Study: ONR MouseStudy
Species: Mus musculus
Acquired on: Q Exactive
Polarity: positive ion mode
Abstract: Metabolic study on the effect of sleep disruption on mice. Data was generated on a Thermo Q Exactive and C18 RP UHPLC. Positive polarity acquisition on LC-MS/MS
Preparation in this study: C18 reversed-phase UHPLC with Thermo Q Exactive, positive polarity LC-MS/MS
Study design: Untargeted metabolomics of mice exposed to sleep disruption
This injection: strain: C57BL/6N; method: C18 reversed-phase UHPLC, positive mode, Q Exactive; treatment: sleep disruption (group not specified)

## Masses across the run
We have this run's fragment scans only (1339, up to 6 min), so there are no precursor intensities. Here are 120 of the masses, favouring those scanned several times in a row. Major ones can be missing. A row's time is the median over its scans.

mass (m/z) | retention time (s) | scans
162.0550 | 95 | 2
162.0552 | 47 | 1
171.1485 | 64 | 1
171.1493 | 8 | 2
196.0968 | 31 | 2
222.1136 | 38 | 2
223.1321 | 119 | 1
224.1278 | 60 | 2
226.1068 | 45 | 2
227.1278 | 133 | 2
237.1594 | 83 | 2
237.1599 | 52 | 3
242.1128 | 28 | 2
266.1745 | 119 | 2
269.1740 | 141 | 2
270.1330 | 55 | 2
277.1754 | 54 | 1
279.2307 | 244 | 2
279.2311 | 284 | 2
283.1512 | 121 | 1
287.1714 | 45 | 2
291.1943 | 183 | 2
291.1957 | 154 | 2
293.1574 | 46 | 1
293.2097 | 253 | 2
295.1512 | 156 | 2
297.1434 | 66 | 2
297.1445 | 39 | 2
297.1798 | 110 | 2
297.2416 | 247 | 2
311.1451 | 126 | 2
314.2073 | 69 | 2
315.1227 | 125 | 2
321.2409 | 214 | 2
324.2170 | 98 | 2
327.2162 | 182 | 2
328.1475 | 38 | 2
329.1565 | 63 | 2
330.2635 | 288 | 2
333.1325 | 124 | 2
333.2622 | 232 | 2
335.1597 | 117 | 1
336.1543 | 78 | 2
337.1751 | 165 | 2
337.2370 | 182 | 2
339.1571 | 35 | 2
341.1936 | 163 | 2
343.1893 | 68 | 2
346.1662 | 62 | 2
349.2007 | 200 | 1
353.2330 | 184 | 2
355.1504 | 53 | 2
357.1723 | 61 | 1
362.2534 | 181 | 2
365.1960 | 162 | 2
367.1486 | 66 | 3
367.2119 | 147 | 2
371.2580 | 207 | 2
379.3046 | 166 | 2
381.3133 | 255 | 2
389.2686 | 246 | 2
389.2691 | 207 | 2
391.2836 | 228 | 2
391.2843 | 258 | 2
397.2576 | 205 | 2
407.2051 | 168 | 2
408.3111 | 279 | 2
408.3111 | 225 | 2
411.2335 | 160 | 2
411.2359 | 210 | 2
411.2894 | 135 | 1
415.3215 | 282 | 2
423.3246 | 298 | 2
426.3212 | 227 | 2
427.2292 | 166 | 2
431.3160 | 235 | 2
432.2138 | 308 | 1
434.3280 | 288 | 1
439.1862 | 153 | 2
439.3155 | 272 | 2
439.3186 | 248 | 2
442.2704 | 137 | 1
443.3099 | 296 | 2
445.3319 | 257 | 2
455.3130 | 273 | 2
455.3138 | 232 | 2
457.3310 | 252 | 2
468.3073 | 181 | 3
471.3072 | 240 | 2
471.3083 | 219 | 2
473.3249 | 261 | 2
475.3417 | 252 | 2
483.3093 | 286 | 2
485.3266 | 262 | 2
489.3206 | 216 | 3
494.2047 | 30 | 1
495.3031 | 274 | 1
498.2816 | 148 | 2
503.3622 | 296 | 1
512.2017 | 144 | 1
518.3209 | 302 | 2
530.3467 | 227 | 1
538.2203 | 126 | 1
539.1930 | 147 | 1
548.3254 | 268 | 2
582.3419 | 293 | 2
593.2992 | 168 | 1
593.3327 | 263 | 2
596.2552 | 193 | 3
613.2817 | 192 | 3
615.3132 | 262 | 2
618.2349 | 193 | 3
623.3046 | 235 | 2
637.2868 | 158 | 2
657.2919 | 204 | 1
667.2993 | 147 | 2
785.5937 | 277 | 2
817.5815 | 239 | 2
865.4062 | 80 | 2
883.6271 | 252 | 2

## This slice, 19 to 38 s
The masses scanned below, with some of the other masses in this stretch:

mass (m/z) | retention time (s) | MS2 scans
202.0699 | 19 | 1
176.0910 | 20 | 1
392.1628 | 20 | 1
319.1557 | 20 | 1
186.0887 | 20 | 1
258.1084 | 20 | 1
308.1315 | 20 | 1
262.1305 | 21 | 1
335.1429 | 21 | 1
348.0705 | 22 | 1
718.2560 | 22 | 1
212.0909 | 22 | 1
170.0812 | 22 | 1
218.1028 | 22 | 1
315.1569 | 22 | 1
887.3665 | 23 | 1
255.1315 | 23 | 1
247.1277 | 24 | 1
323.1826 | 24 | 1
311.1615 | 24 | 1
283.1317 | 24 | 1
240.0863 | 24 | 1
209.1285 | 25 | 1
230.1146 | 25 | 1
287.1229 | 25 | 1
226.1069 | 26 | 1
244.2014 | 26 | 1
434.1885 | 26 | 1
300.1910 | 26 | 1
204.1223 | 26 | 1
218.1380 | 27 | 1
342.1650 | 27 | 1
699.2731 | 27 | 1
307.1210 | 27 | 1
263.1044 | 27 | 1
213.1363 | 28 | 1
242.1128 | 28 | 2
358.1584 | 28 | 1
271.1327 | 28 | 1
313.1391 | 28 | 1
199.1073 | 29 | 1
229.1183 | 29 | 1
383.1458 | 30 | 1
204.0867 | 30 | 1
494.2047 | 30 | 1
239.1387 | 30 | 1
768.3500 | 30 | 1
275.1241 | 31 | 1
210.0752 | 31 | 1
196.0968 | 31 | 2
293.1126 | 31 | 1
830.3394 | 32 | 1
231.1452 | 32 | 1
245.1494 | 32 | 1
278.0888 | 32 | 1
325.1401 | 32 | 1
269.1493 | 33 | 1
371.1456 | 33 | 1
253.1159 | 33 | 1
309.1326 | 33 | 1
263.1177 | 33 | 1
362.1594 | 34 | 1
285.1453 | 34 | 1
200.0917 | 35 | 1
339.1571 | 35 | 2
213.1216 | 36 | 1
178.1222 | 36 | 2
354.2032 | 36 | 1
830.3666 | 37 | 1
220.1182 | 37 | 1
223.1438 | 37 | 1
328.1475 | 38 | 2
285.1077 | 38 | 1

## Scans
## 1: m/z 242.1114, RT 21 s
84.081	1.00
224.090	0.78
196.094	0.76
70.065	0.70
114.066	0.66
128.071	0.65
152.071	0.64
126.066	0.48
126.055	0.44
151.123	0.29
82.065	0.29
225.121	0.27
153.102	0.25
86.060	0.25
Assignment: Fragments with one fitting formula: 86.060 C4H8NO+, 84.081 C5H10N+, 82.065 C5H8N+, 70.065 C4H8N+. Possible markers: 84.081 (lysine or pipecolate immonium), 70.065 (proline immonium).

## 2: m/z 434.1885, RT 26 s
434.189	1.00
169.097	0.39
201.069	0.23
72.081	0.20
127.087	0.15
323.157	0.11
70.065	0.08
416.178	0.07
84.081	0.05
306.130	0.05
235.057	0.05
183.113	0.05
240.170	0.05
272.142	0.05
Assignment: Ion C17H32N5O4S2+, likely [M+H]+ of C17H31N5O4S2; structure open. Class: Carboxylic acids and derivatives.

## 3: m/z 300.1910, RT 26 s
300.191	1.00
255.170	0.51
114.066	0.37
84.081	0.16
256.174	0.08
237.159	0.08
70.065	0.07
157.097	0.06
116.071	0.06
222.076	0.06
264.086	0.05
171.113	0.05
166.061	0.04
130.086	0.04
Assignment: Ion formula probably C14H26N3O4+. This scan alone may not settle the call.

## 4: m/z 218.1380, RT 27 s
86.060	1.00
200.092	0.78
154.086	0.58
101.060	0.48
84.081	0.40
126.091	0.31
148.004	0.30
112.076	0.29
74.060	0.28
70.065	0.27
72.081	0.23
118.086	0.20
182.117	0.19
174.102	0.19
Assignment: Mass differences fit 2 H2O to 182.117, C6H10O4 to 72.081. Fragments with one fitting formula: 86.060 C4H8NO+, 84.081 C5H10N+, 74.060 C3H8NO+, 72.081 C4H10N+, 70.065 C4H8N+. Possible markers: 84.081 (lysine or pipecolate immonium), 70.065 (proline immonium).

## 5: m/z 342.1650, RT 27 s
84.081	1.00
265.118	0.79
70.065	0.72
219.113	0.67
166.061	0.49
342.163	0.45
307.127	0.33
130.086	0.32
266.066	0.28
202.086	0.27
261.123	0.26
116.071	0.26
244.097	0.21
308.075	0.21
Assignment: Likely metal adduct ion.

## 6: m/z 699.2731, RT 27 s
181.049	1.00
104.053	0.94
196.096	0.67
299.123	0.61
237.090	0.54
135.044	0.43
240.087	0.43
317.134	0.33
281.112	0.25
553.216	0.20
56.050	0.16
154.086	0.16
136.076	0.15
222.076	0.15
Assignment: Mass differences fit C6H10O4 to 553.216. Fragments with one fitting formula: 56.050 C3H6N+.

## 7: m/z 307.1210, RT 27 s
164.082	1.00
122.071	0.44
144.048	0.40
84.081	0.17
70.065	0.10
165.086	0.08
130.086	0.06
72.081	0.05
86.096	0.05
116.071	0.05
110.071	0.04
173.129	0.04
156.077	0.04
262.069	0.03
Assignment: Assigned ions: 164.082 C8H10N3O+, 144.048 C6H10NOS+, 122.071 C6H8N3+. Ion C14H19N4O2S+, likely [M]+ of C14H19N4O2S; structure open.
Structure candidates for C14H19N4O2S [M]+, most likely first:
  CC(=O)Nc1nc(C)ncc1C[n+]1csc(CCO)c1C (in silico), p=0.16
  CC(=O)OCCc1sc[n+](Cc2cnc(C)nc2N)c1C, p=0.08
  CC(=O)Nc1ccc(C[n+]2csc(CCO)c2C)c(N)n1, p=0.05
  none of these, p=0.71

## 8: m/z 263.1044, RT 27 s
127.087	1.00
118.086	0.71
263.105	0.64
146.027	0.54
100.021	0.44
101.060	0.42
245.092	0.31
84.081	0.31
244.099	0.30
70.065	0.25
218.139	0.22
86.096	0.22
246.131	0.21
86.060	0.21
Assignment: Formula candidates: C10H19N2O4S+, score 0.43. Fragments with one fitting formula: 118.086 C5H12NO2+, 86.096 C5H12N+, 86.060 C4H8NO+, 84.081 C5H10N+, 70.065 C4H8N+. Possible markers: 86.096 (leucine or isoleucine immonium), 84.081 (lysine or pipecolate immonium), 70.065 (proline immonium).

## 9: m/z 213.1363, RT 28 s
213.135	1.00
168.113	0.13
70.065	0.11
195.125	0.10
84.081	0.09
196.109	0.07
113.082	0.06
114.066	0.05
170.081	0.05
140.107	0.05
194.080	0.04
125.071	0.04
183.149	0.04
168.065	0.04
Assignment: Fragments: 195.125 C9H15N4O+, 168.113 C8H14N3O+, 70.065 C4H8N+. Ion formula probably C9H17N4O2+.

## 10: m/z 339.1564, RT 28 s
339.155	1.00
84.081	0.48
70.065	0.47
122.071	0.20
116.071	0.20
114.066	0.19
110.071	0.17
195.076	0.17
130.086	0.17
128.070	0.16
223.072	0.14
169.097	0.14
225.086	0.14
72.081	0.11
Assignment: Fragments with one fitting formula: 116.071 C5H10NO2+, 84.081 C5H10N+, 72.081 C4H10N+, 70.065 C4H8N+. Possible markers: 84.081 (lysine or pipecolate immonium), 70.065 (proline immonium).

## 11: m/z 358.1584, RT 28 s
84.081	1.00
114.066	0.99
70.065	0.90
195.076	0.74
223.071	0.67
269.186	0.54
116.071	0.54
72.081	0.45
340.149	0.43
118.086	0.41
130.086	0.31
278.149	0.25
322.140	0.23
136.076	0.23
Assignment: Formula candidates: C15H24N3O7+, score 0.23. Mass differences fit H2O to 340.149. Fragments with one fitting formula: 118.086 C5H12NO2+, 116.071 C5H10NO2+, 84.081 C5H10N+, 72.081 C4H10N+, 70.065 C4H8N+. Possible markers: 84.081 (lysine or pipecolate immonium), 70.065 (proline immonium).

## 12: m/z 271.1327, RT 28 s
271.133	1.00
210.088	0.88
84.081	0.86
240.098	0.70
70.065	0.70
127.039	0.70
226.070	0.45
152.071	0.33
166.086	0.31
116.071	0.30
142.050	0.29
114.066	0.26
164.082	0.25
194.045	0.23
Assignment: Fragments with one fitting formula: 84.081 C5H10N+, 70.065 C4H8N+. Possible markers: 84.081 (lysine or pipecolate immonium), 70.065 (proline immonium).

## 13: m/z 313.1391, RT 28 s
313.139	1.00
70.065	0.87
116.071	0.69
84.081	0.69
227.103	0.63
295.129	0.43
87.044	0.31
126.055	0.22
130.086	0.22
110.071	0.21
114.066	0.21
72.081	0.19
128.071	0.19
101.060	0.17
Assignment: Ion formula probably C14H21N2O6+. This spectrum alone may not be enough to confirm it.

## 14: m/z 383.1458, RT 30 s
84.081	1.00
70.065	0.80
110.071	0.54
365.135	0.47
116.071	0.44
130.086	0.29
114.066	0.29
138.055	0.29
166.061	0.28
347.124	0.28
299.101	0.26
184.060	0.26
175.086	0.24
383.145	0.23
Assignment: Mass differences fit H2O to 365.135, 2 H2O to 347.124. Fragments with one fitting formula: 116.071 C5H10NO2+, 84.081 C5H10N+, 70.065 C4H8N+. Possible markers: 84.081 (lysine or pipecolate immonium), 70.065 (proline immonium).

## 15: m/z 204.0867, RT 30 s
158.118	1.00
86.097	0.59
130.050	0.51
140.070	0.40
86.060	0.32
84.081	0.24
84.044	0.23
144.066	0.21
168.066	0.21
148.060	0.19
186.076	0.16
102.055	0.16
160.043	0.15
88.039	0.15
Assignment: Fragments: 140.070 C7H10NO2+, 130.050 C5H8NO3+, 86.097 C5H12N+, 86.060 C4H8NO+. Ion C8H14NO5+, likely [M+H]+ of C8H13NO5; structure open.
Structure candidates for C8H13NO5 [M+H]+, most likely first:
  2-(propanoylamino)pentanedioic acid, CCC(=O)NC(CCC(=O)O)C(=O)O, p=0.24
  none of these, p=0.76

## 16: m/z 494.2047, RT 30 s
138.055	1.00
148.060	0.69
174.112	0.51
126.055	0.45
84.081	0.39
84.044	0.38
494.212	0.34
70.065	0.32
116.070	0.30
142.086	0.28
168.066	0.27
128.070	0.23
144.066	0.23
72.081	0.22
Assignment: Fragments with one fitting formula: 144.066 C6H10NO3+, 116.070 C5H10NO2+, 84.081 C5H10N+, 84.044 C4H6NO+, 70.065 C4H8N+. Possible markers: 84.081 (lysine or pipecolate immonium), 84.044 (glutamate or glutamine fragment), 70.065 (proline immonium).

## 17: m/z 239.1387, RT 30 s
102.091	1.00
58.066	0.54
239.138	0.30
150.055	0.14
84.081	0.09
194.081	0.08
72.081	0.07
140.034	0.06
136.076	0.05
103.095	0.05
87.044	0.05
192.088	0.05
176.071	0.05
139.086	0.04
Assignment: Ion formula C12H19N2O3+; adduct and structure open. This scan alone may not settle the call.

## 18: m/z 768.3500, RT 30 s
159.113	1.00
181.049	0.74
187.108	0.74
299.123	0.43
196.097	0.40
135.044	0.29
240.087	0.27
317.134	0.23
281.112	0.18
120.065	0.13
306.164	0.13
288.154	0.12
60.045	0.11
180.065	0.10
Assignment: Fragments with one fitting formula: 120.065 C4H10NO3+, 60.045 C2H6NO+.

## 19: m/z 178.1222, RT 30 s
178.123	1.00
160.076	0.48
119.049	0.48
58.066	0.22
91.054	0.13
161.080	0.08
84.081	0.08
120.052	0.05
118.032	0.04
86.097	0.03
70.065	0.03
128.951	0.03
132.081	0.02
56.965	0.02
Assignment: Ion formula C11H16NO+; adduct and structure open.
Structure candidates for C11H16NO [M]+, most likely first:
  (2-formylphenyl)methyl-trimethylazanium, C[N+](C)(C)Cc1ccccc1C=O, p=0.22
  trimethyl(phenacyl)azanium, C[N+](C)(C)CC(=O)c1ccccc1, p=0.22
  none of these, p=0.56

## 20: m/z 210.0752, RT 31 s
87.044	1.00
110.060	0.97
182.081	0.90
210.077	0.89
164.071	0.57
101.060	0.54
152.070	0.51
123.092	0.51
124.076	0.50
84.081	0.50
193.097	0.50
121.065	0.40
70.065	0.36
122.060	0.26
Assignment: Ion C10H12NO4+, likely [M+H]+ of C10H11NO4; structure open.

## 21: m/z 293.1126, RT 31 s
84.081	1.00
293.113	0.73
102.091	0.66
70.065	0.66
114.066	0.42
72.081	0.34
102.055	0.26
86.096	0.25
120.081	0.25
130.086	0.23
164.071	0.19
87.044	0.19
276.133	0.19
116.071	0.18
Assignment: Ion formula probably C14H17N2O5+.

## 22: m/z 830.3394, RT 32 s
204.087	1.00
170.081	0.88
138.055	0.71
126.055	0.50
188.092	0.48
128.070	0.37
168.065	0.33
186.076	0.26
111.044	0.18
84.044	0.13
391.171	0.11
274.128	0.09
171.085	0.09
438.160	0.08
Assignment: Fragments with one fitting formula: 84.044 C4H6NO+.

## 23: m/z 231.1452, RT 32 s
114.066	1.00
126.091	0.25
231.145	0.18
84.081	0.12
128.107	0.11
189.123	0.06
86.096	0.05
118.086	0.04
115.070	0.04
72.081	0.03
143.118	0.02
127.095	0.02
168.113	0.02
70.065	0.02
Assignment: Ion C9H19N4O3+, likely [M+H]+ of C9H18N4O3; structure open. Class: Carboxylic acids and derivatives. This scan alone may not settle the call.

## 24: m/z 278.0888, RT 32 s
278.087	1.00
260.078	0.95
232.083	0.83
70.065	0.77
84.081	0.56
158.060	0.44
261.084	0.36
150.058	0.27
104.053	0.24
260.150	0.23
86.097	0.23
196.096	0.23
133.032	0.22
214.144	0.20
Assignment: Formula candidates: C11H20NO3S2+, score 0.56. If right, neutral C11H19NO3S2, [M+H]+. Assuming C11H20NO3S2+: peaks explained: 260.078 C11H18NO2S2+, 232.083 C10H18NOS2+, 70.065 C4H8N+. Mass differences fit H2O to 260.078, CH2O2 to 232.083.

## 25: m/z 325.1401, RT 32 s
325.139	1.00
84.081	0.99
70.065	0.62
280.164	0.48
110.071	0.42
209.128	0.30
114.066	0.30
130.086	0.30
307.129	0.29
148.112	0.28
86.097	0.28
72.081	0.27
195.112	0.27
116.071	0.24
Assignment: Ion C15H21N2O6+, likely [M+H]+ of C15H20N2O6; structure open. This scan alone may not settle the call.

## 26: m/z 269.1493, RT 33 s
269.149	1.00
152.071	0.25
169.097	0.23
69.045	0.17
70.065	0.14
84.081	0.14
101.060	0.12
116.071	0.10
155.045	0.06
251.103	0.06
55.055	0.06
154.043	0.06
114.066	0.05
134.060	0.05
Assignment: Ion formula probably C13H21N2O4+. This spectrum alone may not be enough to confirm it.

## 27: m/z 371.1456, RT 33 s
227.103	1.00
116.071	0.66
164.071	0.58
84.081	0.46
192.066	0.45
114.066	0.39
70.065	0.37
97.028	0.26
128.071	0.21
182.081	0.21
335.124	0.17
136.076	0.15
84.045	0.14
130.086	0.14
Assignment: Ion formula probably C16H23N2O8+.

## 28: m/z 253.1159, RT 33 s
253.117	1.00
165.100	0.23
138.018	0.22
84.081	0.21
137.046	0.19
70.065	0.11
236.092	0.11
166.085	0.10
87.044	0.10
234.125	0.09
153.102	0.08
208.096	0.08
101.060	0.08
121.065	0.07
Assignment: Ion formula probably C10H18N2NaO4+. This scan alone may not settle the call.
Structure candidates for C10H18N2O4 [M+Na]+, most likely first:
  N,N'-Diacetyl-lysine, CC(=O)NCCCCC(NC(C)=O)C(=O)O, p=0.28
  none of these, p=0.72

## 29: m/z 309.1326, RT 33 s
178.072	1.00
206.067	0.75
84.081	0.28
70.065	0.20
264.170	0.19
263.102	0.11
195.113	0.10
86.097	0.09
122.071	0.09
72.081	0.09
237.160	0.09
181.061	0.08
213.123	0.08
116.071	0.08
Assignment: Fragments with one fitting formula: 116.071 C5H10NO2+, 86.097 C5H12N+, 84.081 C5H10N+, 72.081 C4H10N+, 70.065 C4H8N+. Possible markers: 84.081 (lysine or pipecolate immonium), 70.065 (proline immonium).

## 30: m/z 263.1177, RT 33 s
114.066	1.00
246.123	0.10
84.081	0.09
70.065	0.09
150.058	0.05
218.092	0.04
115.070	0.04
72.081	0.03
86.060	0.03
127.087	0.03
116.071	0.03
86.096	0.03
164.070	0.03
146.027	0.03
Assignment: Assigned product ions: 114.066 C4H8N3O+, 84.081 C5H10N+. Likely CSCCC(NC(=O)CN(C)C(=N)N)C(=O)O or a close isomer (C9H18N4O3S, [M+H]+).

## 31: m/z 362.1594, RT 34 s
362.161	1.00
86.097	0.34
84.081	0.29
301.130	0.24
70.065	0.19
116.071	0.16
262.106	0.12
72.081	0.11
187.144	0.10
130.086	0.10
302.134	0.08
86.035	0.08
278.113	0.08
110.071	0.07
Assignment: Fragments with one fitting formula: 116.071 C5H10NO2+, 86.097 C5H12N+, 84.081 C5H10N+, 72.081 C4H10N+, 70.065 C4H8N+. Possible markers: 86.097 (leucine or isoleucine immonium), 84.081 (lysine or pipecolate immonium), 70.065 (proline immonium).

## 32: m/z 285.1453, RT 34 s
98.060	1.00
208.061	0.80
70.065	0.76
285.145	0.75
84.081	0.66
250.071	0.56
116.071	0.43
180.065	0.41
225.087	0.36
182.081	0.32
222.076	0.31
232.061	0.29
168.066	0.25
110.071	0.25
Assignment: Ion formula probably C13H21N2O5+. This scan alone may not settle the call.

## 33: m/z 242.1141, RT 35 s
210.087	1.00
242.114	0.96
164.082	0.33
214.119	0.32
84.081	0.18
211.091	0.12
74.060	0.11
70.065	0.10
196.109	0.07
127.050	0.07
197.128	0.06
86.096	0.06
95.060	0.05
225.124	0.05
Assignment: Peaks explained: 214.119 C9H16N3O3+, 210.087 C9H12N3O3+, 164.082 C8H10N3O+, 84.081 C5H10N+. Ion C10H16N3O4+, likely [M+H]+ of C10H15N3O4; structure open.
Structure candidates for C10H15N3O4 [M+H]+, most likely first:
  COCCC(=O)NC(Cc1cnc[nH]1)C(=O)O, p=0.34
  2-imino-3-methylene-5-(carboxy-threoninyl)pyrrolidine, C=C1CC(C(=O)NC(C(=O)O)C(C)O)NC1=N, p=0.04
  none of these, p=0.62

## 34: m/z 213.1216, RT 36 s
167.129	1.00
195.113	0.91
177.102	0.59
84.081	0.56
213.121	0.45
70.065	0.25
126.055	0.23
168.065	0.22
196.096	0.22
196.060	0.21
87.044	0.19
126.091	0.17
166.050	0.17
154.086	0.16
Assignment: Ion C10H17N2O3+, likely [M+H]+ of C10H16N2O3; structure open. This scan alone may not settle the call.
Structure candidates for C10H16N2O3 [M+H]+, most likely first:
  OCCc1cnc(CCO)c(CCO)n1 (in silico), p=0.11
  none of these, p=0.89

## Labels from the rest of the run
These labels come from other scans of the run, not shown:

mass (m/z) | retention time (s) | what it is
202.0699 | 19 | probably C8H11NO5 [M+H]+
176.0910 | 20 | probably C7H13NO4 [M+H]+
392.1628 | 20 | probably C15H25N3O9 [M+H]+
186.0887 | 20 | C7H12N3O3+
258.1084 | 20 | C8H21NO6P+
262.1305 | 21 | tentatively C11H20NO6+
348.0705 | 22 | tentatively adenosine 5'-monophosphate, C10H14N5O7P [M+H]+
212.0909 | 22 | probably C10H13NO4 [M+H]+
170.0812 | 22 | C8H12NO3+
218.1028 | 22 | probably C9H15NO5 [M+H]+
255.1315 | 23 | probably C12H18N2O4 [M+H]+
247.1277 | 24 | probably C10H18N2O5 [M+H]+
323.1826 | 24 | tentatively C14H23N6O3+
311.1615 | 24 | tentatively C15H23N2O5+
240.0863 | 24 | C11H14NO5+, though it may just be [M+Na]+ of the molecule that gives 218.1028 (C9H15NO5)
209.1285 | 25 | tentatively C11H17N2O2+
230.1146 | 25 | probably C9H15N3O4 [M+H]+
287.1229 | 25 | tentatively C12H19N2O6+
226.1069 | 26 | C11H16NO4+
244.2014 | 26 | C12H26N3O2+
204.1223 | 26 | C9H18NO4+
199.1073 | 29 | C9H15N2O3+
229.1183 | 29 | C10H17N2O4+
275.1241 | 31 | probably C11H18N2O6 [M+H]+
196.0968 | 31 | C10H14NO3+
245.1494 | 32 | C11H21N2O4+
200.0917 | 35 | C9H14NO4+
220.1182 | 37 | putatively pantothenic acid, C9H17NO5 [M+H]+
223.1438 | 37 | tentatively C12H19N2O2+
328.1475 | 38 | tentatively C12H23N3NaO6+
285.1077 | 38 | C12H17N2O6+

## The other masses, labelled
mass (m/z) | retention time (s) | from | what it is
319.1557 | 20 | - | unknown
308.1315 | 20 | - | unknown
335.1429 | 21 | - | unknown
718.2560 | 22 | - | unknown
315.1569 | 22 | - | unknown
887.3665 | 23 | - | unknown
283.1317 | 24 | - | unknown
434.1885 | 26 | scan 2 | probably C17H31N5O4S2 [M+H]+
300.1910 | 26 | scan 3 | tentatively C14H26N3O4+
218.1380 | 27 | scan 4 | unknown
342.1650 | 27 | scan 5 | probably a metal adduct ion
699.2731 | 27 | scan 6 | unknown
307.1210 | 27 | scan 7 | probably C14H19N4O2S [M]+
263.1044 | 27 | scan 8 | unknown
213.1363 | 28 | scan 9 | tentatively C9H17N4O2+
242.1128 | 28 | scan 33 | probably C10H15N3O4 [M+H]+
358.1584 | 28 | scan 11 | unknown
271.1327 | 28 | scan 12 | unknown
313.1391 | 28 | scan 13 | tentatively C14H21N2O6+
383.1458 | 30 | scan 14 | unknown
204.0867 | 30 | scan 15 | probably C8H13NO5 [M+H]+
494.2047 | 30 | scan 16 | unknown
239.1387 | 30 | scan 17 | probably C12H19N2O3+
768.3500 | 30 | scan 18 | unknown
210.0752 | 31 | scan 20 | probably C10H11NO4 [M+H]+
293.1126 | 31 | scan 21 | tentatively C14H17N2O5+
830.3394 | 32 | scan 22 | unknown
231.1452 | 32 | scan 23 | probably C9H18N4O3 [M+H]+
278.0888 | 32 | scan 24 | unknown
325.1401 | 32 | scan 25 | probably C15H20N2O6 [M+H]+
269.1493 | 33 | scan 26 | tentatively C13H21N2O4+
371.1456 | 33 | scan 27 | tentatively C16H23N2O8+
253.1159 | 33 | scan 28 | tentatively C10H18N2NaO4+
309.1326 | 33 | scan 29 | unknown
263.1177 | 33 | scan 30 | likely CSCCC(NC(=O)CN(C)C(=N)N)C(=O)O or an isomer, C9H18N4O3S [M+H]+
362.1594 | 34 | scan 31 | unknown
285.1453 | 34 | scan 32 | tentatively C13H21N2O5+
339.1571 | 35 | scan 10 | unknown
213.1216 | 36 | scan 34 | probably C10H16N2O3 [M+H]+
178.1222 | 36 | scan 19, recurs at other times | C11H16NO+ (perhaps background, or a peak's tail)
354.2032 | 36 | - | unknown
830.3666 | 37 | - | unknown